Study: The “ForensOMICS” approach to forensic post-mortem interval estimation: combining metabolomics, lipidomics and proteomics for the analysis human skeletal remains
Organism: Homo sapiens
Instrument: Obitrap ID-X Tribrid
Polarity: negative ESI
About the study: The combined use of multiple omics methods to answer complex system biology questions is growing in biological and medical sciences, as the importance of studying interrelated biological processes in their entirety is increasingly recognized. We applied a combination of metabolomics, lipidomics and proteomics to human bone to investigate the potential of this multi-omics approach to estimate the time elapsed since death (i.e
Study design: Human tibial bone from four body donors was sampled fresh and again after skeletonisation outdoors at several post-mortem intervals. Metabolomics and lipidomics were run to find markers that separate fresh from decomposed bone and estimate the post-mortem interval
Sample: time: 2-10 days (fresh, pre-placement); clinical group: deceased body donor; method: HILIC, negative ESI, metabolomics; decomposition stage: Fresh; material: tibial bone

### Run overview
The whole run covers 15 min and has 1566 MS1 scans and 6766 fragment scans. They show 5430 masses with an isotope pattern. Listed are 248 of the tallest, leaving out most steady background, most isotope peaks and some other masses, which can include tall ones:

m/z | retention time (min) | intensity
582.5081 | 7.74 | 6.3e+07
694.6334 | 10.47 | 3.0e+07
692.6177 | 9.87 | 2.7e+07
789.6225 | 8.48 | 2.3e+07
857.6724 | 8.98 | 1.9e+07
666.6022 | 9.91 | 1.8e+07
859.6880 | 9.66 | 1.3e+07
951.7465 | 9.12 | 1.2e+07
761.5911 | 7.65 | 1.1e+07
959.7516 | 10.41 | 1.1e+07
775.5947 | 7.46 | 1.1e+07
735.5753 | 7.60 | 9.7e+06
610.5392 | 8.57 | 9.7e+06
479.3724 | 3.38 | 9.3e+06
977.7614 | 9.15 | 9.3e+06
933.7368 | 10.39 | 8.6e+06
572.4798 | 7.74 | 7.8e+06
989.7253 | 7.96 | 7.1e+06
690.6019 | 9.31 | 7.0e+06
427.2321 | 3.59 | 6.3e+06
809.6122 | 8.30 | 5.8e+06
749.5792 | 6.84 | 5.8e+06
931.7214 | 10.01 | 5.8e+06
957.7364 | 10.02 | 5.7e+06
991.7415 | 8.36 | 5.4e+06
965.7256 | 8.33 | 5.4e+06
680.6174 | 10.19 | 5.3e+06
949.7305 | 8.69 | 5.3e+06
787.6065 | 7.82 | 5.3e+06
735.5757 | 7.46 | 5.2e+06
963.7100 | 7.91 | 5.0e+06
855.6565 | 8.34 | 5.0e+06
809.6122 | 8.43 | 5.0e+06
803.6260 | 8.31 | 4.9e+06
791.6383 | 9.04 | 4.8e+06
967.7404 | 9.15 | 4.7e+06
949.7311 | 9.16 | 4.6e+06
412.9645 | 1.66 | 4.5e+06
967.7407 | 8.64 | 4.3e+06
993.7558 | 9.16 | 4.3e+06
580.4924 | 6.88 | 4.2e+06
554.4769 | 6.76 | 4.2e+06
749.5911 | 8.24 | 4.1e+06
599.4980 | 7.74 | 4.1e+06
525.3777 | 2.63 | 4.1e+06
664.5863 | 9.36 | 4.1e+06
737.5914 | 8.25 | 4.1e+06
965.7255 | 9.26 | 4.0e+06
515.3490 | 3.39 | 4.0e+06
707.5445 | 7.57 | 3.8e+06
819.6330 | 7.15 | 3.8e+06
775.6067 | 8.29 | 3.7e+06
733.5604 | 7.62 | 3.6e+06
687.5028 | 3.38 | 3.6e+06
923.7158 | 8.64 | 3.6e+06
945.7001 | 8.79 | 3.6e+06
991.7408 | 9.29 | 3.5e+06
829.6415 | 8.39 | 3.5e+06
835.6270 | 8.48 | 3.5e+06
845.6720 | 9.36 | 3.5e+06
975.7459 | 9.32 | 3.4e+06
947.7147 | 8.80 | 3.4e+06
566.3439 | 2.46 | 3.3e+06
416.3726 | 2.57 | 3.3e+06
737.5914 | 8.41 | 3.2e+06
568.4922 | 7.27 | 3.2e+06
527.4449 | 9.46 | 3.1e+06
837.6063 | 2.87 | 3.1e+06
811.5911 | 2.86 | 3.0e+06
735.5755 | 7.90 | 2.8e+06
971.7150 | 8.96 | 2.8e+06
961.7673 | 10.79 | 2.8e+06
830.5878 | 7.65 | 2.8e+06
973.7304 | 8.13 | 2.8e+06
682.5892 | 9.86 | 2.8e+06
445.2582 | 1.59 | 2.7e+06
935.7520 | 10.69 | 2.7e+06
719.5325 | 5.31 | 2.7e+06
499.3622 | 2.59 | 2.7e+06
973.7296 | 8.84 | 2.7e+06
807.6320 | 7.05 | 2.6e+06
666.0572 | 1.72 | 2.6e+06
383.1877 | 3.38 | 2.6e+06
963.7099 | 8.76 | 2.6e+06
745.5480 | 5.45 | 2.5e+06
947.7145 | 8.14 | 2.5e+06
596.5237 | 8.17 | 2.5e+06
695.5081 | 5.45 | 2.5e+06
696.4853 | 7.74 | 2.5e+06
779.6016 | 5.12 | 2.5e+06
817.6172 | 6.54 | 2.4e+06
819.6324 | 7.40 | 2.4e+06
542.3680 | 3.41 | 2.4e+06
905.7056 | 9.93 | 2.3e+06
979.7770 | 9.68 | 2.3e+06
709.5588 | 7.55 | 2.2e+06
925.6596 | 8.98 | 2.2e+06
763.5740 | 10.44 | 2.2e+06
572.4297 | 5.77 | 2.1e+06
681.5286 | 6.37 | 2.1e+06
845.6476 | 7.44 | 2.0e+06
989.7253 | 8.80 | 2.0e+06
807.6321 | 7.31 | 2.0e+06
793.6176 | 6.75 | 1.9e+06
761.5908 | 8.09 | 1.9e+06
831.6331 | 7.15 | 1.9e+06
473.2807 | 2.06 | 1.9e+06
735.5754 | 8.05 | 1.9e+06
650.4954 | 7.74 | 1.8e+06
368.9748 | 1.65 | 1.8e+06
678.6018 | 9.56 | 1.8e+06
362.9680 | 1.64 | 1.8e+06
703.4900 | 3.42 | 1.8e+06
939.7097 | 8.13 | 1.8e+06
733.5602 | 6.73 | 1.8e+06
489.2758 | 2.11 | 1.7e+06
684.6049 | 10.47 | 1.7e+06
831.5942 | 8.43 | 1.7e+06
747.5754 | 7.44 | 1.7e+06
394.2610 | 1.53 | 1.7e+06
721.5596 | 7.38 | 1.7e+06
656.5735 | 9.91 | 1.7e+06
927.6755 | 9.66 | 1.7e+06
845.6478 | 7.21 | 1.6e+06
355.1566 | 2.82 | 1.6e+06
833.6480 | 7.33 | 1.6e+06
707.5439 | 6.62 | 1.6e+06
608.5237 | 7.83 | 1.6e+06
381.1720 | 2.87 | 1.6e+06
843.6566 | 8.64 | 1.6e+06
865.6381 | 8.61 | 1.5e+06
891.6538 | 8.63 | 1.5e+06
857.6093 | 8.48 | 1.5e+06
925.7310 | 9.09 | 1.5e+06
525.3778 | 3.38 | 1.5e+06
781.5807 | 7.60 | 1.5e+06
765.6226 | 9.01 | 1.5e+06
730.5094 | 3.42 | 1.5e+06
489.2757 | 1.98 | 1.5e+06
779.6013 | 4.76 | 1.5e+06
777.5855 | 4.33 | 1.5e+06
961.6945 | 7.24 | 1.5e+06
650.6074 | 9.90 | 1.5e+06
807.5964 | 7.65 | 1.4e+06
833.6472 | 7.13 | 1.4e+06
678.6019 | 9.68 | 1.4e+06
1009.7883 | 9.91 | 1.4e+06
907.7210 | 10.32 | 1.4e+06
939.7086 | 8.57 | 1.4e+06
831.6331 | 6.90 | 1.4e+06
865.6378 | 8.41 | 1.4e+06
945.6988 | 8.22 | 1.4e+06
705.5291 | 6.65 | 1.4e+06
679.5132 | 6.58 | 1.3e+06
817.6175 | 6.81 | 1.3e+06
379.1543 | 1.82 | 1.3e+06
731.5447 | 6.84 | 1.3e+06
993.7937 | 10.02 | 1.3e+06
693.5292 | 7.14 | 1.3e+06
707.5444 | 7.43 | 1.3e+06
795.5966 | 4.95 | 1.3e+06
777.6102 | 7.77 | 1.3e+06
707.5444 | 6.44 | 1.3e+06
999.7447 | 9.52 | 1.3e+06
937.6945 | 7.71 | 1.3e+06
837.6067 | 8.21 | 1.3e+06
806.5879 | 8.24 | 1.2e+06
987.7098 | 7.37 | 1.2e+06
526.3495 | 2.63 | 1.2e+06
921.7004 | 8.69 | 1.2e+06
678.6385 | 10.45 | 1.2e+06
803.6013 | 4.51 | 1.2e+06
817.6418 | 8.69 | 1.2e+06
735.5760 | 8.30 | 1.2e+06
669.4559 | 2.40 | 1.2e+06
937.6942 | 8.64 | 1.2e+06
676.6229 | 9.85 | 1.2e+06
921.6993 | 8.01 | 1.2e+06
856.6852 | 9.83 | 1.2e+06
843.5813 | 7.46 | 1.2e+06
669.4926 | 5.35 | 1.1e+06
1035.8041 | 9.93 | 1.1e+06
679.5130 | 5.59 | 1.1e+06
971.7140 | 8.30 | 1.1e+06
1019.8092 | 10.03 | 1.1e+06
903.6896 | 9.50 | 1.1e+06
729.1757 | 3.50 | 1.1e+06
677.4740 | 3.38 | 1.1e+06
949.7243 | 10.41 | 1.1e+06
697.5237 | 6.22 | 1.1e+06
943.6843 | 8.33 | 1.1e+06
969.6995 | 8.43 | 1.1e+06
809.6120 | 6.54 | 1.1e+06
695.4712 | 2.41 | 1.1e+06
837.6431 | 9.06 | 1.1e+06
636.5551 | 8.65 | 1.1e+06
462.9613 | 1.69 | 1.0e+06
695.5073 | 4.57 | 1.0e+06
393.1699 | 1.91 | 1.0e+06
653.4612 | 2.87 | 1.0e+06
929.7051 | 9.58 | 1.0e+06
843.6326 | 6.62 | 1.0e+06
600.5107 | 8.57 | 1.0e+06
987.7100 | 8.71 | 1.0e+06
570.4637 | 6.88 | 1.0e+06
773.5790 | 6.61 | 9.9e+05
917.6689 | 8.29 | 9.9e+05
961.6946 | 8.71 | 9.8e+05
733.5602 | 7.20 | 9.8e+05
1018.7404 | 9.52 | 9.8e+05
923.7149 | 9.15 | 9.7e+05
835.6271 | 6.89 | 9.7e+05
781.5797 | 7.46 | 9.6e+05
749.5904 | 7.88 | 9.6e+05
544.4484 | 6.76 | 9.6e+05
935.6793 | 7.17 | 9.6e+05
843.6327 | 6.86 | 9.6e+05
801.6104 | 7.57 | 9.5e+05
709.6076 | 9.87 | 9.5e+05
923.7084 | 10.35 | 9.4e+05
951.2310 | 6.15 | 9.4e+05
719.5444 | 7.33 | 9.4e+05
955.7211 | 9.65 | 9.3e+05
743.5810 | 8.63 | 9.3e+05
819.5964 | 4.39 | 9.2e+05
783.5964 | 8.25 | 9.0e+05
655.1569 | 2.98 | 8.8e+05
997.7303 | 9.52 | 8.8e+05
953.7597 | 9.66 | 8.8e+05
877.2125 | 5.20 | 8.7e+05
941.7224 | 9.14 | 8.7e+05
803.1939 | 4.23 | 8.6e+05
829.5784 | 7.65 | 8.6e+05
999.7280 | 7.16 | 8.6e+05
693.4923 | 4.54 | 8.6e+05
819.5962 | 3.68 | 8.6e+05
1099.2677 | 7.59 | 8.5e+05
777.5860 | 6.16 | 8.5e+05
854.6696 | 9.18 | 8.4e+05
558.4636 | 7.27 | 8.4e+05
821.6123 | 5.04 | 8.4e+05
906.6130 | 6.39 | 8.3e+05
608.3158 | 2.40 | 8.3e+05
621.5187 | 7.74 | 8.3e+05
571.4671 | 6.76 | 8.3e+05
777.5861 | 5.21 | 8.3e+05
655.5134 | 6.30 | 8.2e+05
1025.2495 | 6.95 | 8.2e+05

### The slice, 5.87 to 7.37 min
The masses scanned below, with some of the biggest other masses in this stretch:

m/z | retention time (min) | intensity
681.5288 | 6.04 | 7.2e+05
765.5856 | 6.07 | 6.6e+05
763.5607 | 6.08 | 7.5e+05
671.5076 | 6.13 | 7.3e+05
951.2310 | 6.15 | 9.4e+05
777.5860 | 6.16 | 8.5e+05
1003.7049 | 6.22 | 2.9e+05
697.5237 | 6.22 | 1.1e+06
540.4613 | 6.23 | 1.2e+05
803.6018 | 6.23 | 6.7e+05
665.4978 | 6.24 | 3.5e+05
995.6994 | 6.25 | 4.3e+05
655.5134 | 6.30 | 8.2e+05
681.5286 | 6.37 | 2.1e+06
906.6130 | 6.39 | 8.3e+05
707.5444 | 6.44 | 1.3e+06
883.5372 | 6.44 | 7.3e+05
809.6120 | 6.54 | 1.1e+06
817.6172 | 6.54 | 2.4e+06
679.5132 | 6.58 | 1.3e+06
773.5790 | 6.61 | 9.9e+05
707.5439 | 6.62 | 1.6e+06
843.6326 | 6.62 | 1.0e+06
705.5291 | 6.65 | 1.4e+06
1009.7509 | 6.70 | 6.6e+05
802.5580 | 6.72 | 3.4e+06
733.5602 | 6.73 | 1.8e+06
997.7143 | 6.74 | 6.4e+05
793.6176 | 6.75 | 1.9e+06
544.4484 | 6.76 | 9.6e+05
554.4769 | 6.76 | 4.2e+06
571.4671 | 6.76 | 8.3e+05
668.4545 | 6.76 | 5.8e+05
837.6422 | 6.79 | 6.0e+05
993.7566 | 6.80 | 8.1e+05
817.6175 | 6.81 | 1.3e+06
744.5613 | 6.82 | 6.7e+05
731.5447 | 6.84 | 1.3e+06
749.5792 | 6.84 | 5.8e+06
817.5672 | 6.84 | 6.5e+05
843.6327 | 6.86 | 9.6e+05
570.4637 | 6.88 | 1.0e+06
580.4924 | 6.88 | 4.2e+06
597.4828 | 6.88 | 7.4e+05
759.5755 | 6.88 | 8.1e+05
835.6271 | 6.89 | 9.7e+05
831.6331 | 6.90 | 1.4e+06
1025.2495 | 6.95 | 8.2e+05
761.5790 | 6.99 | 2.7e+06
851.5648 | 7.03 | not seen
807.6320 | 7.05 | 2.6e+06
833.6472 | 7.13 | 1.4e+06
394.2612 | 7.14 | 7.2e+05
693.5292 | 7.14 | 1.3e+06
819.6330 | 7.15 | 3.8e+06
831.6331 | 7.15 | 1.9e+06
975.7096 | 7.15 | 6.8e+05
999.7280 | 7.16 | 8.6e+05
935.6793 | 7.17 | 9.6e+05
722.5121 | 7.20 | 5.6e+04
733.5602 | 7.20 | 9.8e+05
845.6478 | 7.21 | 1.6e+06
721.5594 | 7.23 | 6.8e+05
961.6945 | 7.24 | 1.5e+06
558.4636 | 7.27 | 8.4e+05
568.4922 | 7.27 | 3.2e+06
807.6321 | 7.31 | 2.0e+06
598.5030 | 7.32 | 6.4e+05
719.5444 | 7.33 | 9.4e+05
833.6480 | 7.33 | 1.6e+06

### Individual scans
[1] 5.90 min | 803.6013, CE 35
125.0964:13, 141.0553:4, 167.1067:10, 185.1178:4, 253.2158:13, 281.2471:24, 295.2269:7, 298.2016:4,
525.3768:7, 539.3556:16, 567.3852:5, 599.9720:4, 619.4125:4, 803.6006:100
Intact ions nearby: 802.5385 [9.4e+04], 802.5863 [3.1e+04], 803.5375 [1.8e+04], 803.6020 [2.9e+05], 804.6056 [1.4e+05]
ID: Best ion formula, uncertain: C48H83O9-.
Annotated peaks:
- m/z 125.0964 C8H13O-
- m/z 141.0553 C7H9O3-
- m/z 167.1067 C10H15O2-
- m/z 185.1178 C10H17O3-
- m/z 253.2158 C16H29O2-
- m/z 281.2471 C18H33O2-
- m/z 295.2269 C18H31O3-
- m/z 525.3768 C30H53O7-
- m/z 539.3556 C30H51O8-
- m/z 567.3852 C32H55O8-
- m/z 803.6006 precursor

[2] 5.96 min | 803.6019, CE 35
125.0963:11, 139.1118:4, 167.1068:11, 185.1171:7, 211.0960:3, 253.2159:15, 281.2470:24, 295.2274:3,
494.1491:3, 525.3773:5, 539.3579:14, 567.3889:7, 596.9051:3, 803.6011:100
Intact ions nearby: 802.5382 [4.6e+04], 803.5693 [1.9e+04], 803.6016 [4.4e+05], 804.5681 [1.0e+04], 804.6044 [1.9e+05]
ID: Best ion formula, uncertain: C48H83O9-.
Annotated peaks:
- m/z 125.0963 C8H13O-
- m/z 139.1118 C9H15O-
- m/z 167.1068 C10H15O2-
- m/z 185.1171 C10H17O3-
- m/z 211.0960 C11H15O4-
- m/z 253.2159 C16H29O2-
- m/z 281.2470 C18H33O2-
- m/z 295.2274 C18H31O3-
- m/z 525.3773 C30H53O7-
- m/z 539.3579 C30H51O8-
- m/z 567.3889 C32H55O8-
- m/z 803.6011 precursor

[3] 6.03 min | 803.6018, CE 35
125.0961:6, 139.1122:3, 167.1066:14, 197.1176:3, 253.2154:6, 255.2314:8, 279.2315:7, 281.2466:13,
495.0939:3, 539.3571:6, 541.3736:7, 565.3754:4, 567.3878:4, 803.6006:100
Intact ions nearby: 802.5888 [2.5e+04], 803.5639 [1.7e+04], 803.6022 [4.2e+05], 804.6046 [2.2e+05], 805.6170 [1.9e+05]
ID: Best ion formula, uncertain: C48H83O9-.
Annotated peaks:
- m/z 125.0961 C8H13O-
- m/z 139.1122 C9H15O-
- m/z 167.1066 C10H15O2-
- m/z 197.1176 C11H17O3-
- m/z 253.2154 C16H29O2-
- m/z 255.2314 C16H31O2-
- m/z 279.2315 C18H31O2-
- m/z 281.2466 C18H33O2-
- m/z 539.3571 C30H51O8-
- m/z 541.3736 C30H53O8-
- m/z 565.3754 C32H53O8-
- m/z 567.3878 C32H55O8-
- m/z 803.6006 precursor

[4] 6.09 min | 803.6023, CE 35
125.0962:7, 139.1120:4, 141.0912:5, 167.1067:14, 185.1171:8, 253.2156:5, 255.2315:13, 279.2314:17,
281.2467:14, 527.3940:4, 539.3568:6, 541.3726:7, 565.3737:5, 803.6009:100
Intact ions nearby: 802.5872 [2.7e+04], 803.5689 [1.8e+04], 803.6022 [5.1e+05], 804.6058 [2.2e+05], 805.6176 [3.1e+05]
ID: Best ion formula, uncertain: C48H83O9-.
Annotated peaks:
- m/z 125.0962 C8H13O-
- m/z 139.1120 C9H15O-
- m/z 141.0912 C8H13O2-
- m/z 167.1067 C10H15O2-
- m/z 185.1171 C10H17O3-
- m/z 253.2156 C16H29O2-
- m/z 255.2315 C16H31O2-
- m/z 279.2314 C18H31O2-
- m/z 281.2467 C18H33O2-
- m/z 527.3940 C30H55O7-
- m/z 539.3568 C30H51O8-
- m/z 541.3726 C30H53O8-
- m/z 565.3737 C32H53O8-
- m/z 803.6009 precursor

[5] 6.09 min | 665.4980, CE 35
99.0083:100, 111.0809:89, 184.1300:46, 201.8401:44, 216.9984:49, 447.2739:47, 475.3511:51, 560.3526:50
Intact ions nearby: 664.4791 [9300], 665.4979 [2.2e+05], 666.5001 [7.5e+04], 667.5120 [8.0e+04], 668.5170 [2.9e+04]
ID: Best ion formula, uncertain: C39H69O8-. This ion alone may not settle the call.
Annotated peaks:
- m/z 99.0083 C4H3O3-
- m/z 111.0809 C7H11O-
- m/z 216.9984 C7H5O8-

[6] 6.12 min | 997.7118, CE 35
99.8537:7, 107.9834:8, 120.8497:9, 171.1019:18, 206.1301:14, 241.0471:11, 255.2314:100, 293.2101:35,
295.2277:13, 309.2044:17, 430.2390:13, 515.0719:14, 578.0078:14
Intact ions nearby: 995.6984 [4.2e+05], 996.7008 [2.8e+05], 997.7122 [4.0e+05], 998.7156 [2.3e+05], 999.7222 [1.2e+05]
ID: Best ion formula, uncertain: C56H100O12P-. The selected precursor is its M+2 isotope peak.

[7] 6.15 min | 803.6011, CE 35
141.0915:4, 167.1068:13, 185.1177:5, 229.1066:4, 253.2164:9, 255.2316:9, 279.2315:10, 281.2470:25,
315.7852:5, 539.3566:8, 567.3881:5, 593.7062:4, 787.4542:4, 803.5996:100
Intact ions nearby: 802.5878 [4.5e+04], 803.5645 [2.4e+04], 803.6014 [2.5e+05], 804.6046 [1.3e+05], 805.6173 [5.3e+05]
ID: Best ion formula, uncertain: C48H83O9-.
Annotated peaks:
- m/z 141.0915 C8H13O2-
- m/z 167.1068 C10H15O2-
- m/z 185.1177 C10H17O3-
- m/z 229.1066 C11H17O5-
- m/z 253.2164 C16H29O2-
- m/z 255.2316 C16H31O2-
- m/z 279.2315 C18H31O2-
- m/z 281.2470 C18H33O2-
- m/z 539.3566 C30H51O8-
- m/z 567.3881 C32H55O8-
- m/z 803.5996 precursor

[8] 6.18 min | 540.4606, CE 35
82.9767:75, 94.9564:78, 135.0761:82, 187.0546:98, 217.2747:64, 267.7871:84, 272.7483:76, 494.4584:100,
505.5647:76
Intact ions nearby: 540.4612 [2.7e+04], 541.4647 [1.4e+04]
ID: Best ion formula, uncertain: C32H62NO5-. A better scan would help confirm this. Much of the strong signal is not assigned to this ion.

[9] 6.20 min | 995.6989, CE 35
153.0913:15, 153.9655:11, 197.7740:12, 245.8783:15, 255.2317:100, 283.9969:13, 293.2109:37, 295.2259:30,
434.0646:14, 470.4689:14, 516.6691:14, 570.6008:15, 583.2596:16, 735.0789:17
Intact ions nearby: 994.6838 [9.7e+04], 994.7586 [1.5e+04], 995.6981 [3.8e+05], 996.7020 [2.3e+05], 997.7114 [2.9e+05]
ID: Best ion formula, uncertain: C56H100O12P-. A better scan would help confirm this.
Annotated peaks:
- m/z 153.0913 C9H13O2-
- m/z 255.2317 C16H31O2-
- m/z 293.2109 C18H29O3-
- m/z 295.2259 C18H31O3-

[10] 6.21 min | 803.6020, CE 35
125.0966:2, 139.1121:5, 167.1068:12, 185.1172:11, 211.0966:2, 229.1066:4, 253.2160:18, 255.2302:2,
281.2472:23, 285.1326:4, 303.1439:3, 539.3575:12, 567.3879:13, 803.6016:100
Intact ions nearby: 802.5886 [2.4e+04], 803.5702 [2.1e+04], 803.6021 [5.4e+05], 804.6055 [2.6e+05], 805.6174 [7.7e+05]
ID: Best ion formula, uncertain: C48H83O9-.
Annotated peaks:
- m/z 125.0966 C8H13O-
- m/z 139.1121 C9H15O-
- m/z 167.1068 C10H15O2-
- m/z 185.1172 C10H17O3-
- m/z 211.0966 C11H15O4-
- m/z 229.1066 C11H17O5-
- m/z 253.2160 C16H29O2-
- m/z 255.2302 C16H31O2-
- m/z 281.2472 C18H33O2-
- m/z 285.1326 C14H21O6-
- m/z 303.1439 C14H23O7-
- m/z 539.3575 C30H51O8-
- m/z 567.3879 C32H55O8-
- m/z 803.6016 precursor

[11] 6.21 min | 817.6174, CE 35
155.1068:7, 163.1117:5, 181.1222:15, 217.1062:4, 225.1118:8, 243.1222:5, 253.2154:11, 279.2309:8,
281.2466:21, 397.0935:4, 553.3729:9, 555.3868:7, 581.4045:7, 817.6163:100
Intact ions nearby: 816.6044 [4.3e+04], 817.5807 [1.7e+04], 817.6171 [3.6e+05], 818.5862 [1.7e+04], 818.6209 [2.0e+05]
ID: Best ion formula, uncertain: C49H85O9-.
Annotated peaks:
- m/z 155.1068 C9H15O2-
- m/z 163.1117 C11H15O-
- m/z 181.1222 C11H17O2-
- m/z 217.1062 C10H17O5-
- m/z 225.1118 C12H17O4-
- m/z 243.1222 C12H19O5-
- m/z 253.2154 C16H29O2-
- m/z 279.2309 C18H31O2-
- m/z 281.2466 C18H33O2-
- m/z 553.3729 C31H53O8-
- m/z 555.3868 C31H55O8-
- m/z 581.4045 C33H57O8-
- m/z 817.6163 precursor

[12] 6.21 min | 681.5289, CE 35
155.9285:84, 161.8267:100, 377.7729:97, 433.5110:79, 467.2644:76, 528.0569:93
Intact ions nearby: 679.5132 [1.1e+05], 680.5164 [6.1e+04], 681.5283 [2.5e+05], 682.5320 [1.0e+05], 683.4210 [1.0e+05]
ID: Likely inorganic or metal-containing ion.

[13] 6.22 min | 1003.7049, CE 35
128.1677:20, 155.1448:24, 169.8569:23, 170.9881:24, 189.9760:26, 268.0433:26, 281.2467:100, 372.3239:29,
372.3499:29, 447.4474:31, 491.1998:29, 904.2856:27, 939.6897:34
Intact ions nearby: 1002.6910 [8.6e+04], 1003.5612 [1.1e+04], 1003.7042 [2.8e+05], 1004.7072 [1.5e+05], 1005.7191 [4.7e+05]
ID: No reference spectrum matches. No confident formula. Precursor loses CH2O2 + H2O to 939.6897.

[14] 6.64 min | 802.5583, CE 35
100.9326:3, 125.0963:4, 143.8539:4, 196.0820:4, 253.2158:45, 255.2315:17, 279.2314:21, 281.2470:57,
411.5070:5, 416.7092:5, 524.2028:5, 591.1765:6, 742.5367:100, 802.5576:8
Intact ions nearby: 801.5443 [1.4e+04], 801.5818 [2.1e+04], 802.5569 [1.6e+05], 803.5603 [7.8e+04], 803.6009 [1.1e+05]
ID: phosphatidylcholine; PC 34:2; C42H80NO8P; [M+HCOO]-. Sum composition; the individual chains are not resolved.
Annotated peaks:
- m/z 125.0963 C8H13O-
- m/z 253.2158 C16H29O2-
- m/z 255.2315 C16H31O2-
- m/z 279.2314 C18H31O2-
- m/z 281.2470 C18H33O2-
- m/z 742.5367 C41H77NO8P- loss of C2H4O2
- m/z 802.5576 precursor

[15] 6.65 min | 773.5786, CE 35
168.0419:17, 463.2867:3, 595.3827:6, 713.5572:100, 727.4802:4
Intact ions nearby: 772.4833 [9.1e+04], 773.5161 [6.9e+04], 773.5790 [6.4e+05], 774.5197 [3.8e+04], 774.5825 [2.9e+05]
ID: Lipid: SM 36:2;O2 (C41H81N2O6P, [M+HCOO]-). Sum composition; the individual chains are not resolved.
Annotated peaks:
- m/z 168.0419 C4H11NO4P-
- m/z 713.5572 C40H78N2O6P- loss of C2H4O2

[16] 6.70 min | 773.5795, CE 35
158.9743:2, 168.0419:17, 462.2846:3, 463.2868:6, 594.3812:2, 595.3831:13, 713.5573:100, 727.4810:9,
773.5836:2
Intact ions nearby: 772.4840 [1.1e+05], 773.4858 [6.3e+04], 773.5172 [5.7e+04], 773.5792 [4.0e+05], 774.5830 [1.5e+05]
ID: SM 36:2;O2, C41H81N2O6P, [M+HCOO]-; sphingomyelin by its class-specific fragments.
Annotated peaks:
- m/z 168.0419 C4H11NO4P-
- m/z 713.5573 C40H78N2O6P- loss of C2H4O2
- m/z 773.5836 precursor

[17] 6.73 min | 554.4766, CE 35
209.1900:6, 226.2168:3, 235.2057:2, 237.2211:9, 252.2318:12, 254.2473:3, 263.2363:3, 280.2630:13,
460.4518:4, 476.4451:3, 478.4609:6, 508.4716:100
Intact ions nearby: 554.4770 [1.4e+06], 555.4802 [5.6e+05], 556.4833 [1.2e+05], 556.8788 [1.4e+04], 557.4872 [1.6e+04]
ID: Composition C33H64NO5-; not identified further. Class: Sphingolipids.
Annotated peaks:
- m/z 209.1900 C14H25O-
- m/z 237.2211 C16H29O-
- m/z 252.2318 C16H30NO-
- m/z 280.2630 C18H34NO-
- m/z 460.4518 C31H58NO- loss of C2H6O4
- m/z 478.4609 C31H60NO2- loss of C2H4O3
- m/z 508.4716 C32H62NO3- loss of CH2O2

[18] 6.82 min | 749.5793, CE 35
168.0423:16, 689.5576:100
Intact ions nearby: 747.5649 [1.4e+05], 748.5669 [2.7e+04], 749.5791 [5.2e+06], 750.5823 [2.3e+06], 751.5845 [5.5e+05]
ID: Probably SM 34:0;O2, C39H81N2O6P, as [M+HCOO]-.
Annotated peaks:
- m/z 168.0423 C4H11NO4P-
- m/z 689.5576 C38H78N2O6P- loss of C2H4O2

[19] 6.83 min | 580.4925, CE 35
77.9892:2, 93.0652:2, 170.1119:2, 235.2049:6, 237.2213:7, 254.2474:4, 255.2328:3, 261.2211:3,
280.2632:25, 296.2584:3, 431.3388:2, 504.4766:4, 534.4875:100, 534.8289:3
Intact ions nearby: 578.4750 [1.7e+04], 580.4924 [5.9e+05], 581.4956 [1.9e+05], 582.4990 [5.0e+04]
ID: Composition C35H66NO5-; not identified further. Class: Fatty Acyls.
Annotated peaks:
- m/z 235.2049 C16H27O-
- m/z 237.2213 C16H29O-
- m/z 280.2632 C18H34NO-
- m/z 504.4766 C33H62NO2- loss of C2H4O3
- m/z 534.4875 C34H64NO3- loss of CH2O2

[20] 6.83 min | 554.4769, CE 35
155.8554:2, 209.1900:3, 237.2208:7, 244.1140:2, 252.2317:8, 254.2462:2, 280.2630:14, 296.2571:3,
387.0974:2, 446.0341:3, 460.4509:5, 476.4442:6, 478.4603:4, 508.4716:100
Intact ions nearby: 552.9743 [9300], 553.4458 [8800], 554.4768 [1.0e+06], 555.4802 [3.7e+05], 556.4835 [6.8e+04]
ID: Composition C33H64NO5-; not identified further. Class: Sphingolipids.
Annotated peaks:
- m/z 237.2208 C16H29O-
- m/z 252.2317 C16H30NO-
- m/z 280.2630 C18H34NO-
- m/z 460.4509 C31H58NO- loss of C2H6O4
- m/z 476.4442 C31H58NO2- loss of C2H6O3
- m/z 478.4603 C31H60NO2- loss of C2H4O3
- m/z 508.4716 C32H62NO3- loss of CH2O2

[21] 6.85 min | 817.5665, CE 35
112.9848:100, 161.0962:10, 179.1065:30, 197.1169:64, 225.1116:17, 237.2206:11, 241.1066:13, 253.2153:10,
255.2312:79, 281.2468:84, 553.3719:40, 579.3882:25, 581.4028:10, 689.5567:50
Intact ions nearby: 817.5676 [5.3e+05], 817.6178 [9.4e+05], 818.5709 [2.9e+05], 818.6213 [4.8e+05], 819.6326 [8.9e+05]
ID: Comes out with scan 18, and the two masses fit one molecule, C39H81N2O6P, as [M+HCOO]- there and [M+HCOO+HCOONa]- here. So this ion is probably C41H83N2NaO10P-.
Annotated peaks:
- m/z 112.9848 C2H2NaO4-
- m/z 161.0962 C11H13O-
- m/z 179.1065 C11H15O2-
- m/z 255.2312 C16H31O2-

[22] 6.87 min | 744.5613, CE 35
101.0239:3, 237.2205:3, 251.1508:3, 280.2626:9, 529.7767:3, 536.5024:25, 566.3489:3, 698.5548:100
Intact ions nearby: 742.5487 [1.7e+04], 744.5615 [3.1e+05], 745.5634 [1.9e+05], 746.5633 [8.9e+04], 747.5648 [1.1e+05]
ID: Composition C41H78NO10-; not identified further. Class: Sphingolipids.
Annotated peaks:
- m/z 280.2626 C18H34NO-
- m/z 536.5024 C34H66NO3-
- m/z 698.5548 C40H76NO8- loss of CH2O2

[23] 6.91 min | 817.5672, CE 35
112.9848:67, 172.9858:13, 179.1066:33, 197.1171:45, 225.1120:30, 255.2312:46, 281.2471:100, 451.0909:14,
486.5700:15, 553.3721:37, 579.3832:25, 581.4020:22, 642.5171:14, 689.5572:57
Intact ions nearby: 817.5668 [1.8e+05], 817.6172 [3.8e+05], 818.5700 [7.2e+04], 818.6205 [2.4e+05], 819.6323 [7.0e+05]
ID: Elutes with scan 18, and together they fit one molecule, C39H81N2O6P, as [M+HCOO]- there and [M+HCOO+HCOONa]- here. That would make the ion C41H83N2NaO10P-.
Annotated peaks:
- m/z 112.9848 C2H2NaO4-
- m/z 179.1066 C11H15O2-
- m/z 255.2312 C16H31O2-

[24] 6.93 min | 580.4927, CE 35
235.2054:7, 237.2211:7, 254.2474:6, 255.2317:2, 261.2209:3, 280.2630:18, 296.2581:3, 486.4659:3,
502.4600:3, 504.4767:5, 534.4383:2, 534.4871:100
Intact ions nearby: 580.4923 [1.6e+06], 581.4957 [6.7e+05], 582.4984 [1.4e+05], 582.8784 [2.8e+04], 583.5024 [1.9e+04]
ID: Composition C35H66NO5-; not identified further. Class: Fatty Acyls.
Annotated peaks:
- m/z 235.2054 C16H27O-
- m/z 237.2211 C16H29O-
- m/z 254.2474 C16H32NO-
- m/z 280.2630 C18H34NO-
- m/z 504.4767 C33H62NO2- loss of C2H4O3
- m/z 534.4871 C34H64NO3- loss of CH2O2

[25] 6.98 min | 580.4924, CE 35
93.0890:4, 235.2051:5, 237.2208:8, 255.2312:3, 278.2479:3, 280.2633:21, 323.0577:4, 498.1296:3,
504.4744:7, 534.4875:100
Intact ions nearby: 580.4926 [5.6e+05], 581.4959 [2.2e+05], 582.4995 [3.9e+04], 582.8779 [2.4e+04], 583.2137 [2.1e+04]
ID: Composition C35H66NO5-; not identified further. Class: Fatty Acyls.
Annotated peaks:
- m/z 235.2051 C16H27O-
- m/z 237.2208 C16H29O-
- m/z 280.2633 C18H34NO-
- m/z 504.4744 C33H62NO2- loss of C2H4O3
- m/z 534.4875 C34H64NO3- loss of CH2O2

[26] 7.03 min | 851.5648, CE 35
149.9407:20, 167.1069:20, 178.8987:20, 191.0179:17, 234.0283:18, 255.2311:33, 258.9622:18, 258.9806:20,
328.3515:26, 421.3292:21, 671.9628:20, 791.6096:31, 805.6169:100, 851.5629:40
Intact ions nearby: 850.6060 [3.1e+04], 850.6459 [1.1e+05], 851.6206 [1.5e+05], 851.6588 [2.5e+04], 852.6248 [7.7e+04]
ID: Best ion formula, uncertain: C44H84O13P-. A better scan would help confirm this.

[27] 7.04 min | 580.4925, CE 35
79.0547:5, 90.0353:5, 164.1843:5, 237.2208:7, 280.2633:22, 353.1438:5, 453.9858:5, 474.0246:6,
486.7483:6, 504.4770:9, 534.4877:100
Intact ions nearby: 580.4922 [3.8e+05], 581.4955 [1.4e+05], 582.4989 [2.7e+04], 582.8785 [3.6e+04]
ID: Composition C35H66NO5-; not identified further. Class: Fatty Acyls.
Annotated peaks:
- m/z 79.0547 C6H7-
- m/z 90.0353 C6H4N-
- m/z 237.2208 C16H29O-
- m/z 280.2633 C18H34NO-
- m/z 504.4770 C33H62NO2- loss of C2H4O3
- m/z 534.4877 C34H64NO3- loss of CH2O2

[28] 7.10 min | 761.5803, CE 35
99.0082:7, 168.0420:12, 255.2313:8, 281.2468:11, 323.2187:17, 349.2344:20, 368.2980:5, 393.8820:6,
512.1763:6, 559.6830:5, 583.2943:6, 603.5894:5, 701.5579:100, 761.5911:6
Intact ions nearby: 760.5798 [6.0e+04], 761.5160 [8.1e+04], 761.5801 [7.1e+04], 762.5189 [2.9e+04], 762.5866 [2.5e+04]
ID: Lipid SM 35:1;O2 (C40H81N2O6P, [M+HCOO]-); chains and positions are not fixed.
Annotated peaks:
- m/z 99.0082 C4H3O3-
- m/z 168.0420 C4H11NO4P-
- m/z 255.2313 C16H31O2-
- m/z 281.2468 C18H33O2-
- m/z 368.2980 C25H38NO-
- m/z 701.5579 C39H78N2O6P- loss of C2H4O2

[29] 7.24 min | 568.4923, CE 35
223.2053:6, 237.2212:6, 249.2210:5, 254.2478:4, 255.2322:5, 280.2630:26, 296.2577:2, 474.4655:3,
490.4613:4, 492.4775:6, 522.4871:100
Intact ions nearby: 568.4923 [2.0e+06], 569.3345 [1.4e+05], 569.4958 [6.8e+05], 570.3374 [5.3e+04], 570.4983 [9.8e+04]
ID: Composition C34H66NO5-; not identified further. Class: Sphingolipids.
Annotated peaks:
- m/z 223.2053 C15H27O-
- m/z 237.2212 C16H29O-
- m/z 249.2210 C17H29O-
- m/z 254.2478 C16H32NO-
- m/z 255.2322 C16H31O2-
- m/z 280.2630 C18H34NO-
- m/z 492.4775 C32H62NO2- loss of C2H4O3
- m/z 522.4871 C33H64NO3- loss of CH2O2

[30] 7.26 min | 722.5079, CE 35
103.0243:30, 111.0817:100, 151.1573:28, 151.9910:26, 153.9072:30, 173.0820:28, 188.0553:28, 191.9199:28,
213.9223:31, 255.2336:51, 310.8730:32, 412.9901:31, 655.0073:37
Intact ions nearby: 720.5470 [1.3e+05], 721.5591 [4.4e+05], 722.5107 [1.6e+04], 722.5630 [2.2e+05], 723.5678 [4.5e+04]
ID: Composition C41H73NO7P-; not identified further. A better scan would help confirm this. The spectrum may be mixed.

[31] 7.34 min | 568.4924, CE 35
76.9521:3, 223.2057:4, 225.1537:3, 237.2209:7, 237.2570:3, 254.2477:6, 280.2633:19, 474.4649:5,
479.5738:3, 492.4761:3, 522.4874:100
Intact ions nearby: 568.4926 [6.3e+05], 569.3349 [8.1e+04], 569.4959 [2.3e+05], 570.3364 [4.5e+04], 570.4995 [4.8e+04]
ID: Composition C34H66NO5-; not identified further. Class: Sphingolipids.
Annotated peaks:
- m/z 223.2057 C15H27O-
- m/z 237.2209 C16H29O-
- m/z 254.2477 C16H32NO-
- m/z 280.2633 C18H34NO-
- m/z 474.4649 C32H60NO- loss of C2H6O4
- m/z 522.4874 C33H64NO3- loss of CH2O2

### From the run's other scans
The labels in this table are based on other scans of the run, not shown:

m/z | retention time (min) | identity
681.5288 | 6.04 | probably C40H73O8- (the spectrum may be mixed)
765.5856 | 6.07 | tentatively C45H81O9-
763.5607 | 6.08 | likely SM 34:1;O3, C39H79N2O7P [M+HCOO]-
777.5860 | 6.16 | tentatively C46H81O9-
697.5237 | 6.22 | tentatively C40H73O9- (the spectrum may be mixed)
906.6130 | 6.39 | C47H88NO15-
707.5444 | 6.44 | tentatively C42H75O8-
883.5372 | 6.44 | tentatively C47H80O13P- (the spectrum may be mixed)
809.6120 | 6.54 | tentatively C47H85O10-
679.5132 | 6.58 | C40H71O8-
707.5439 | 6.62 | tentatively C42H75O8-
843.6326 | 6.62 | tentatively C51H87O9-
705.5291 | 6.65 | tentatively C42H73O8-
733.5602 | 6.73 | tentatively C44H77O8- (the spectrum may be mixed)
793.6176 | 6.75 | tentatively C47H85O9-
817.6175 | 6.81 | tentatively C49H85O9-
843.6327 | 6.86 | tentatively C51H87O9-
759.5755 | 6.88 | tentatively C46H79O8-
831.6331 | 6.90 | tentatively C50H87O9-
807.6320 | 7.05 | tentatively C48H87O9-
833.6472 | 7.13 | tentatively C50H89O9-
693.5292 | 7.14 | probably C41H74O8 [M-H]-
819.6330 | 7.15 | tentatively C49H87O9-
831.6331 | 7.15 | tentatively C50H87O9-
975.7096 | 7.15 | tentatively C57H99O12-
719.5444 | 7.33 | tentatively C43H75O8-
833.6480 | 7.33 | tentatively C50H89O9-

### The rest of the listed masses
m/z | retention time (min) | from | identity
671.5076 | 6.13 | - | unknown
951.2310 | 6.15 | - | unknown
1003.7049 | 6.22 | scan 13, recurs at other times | unknown (perhaps background, or a peak's tail)
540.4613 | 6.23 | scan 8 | tentatively C32H62NO5- (the spectrum may be mixed)
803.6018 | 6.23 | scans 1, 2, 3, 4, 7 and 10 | tentatively C48H83O9-
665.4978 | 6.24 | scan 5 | tentatively C39H69O8-
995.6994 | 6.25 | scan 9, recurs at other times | tentatively C56H100O12P- (perhaps background, or a peak's tail)
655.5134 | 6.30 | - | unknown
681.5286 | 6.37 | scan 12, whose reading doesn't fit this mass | unknown
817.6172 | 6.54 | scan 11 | tentatively C49H85O9-
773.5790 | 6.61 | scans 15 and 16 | SM 36:2;O2, C41H81N2O6P [M+HCOO]-
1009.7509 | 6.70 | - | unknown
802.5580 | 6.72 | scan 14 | PC 34:2, C42H80NO8P [M+HCOO]-
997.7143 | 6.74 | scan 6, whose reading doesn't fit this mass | unknown
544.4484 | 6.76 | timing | probably [M+Cl]- of the molecule that gives 554.4769 (C32H63NO3)
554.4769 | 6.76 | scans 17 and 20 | C33H64NO5-, which with 544.4484 and 571.4671 fits [M+HCOO]- of C32H63NO3
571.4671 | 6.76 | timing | probably [M+NO3]- of the molecule that gives 554.4769 (C32H63NO3)
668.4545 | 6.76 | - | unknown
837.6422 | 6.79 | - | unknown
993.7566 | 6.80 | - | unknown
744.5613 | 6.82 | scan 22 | C41H78NO10-
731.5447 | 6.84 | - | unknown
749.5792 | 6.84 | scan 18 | likely SM 34:0;O2, C39H81N2O6P [M+HCOO]-
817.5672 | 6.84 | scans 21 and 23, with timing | probably [M+HCOO+HCOONa]- of the molecule that gives 749.5792 (likely SM 34:0;O2)
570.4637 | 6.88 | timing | probably [M+Cl]- of the molecule that gives 580.4924 (C34H65NO3)
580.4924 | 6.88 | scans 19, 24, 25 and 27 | C35H66NO5-, which with 570.4637 and 597.4828 fits [M+HCOO]- of C34H65NO3
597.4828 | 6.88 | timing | probably [M+NO3]- of the molecule that gives 580.4924 (C34H65NO3)
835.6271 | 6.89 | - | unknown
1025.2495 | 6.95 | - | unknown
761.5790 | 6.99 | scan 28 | SM 35:1;O2, C40H81N2O6P [M+HCOO]-
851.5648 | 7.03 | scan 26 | tentatively C44H84O13P- (not in the survey scan, so doubtful)
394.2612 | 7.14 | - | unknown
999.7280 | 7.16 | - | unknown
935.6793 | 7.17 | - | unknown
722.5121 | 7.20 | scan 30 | probably C41H73NO7P- (the spectrum may be mixed)
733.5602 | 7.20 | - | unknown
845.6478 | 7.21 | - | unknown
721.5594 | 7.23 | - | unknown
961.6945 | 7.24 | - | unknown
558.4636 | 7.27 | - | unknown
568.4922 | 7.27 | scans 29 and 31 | C34H66NO5-
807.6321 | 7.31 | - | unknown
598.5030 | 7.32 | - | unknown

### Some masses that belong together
- At 6.76 min, 3 masses probably come from one molecule, C32H63NO3: 554.4769 [M+HCOO]-, 544.4484 [M+Cl]- and 571.4671 [M+NO3]-.
- At 6.84 min, 2 masses probably come from one molecule, likely SM 34:0;O2 (C39H81N2O6P): 749.5792 [M+HCOO]- and 817.5672 [M+HCOO+HCOONa]-.
- At 6.88 min, 3 masses probably come from one molecule, C34H65NO3: 580.4924 [M+HCOO]-, 570.4637 [M+Cl]- and 597.4828 [M+NO3]-.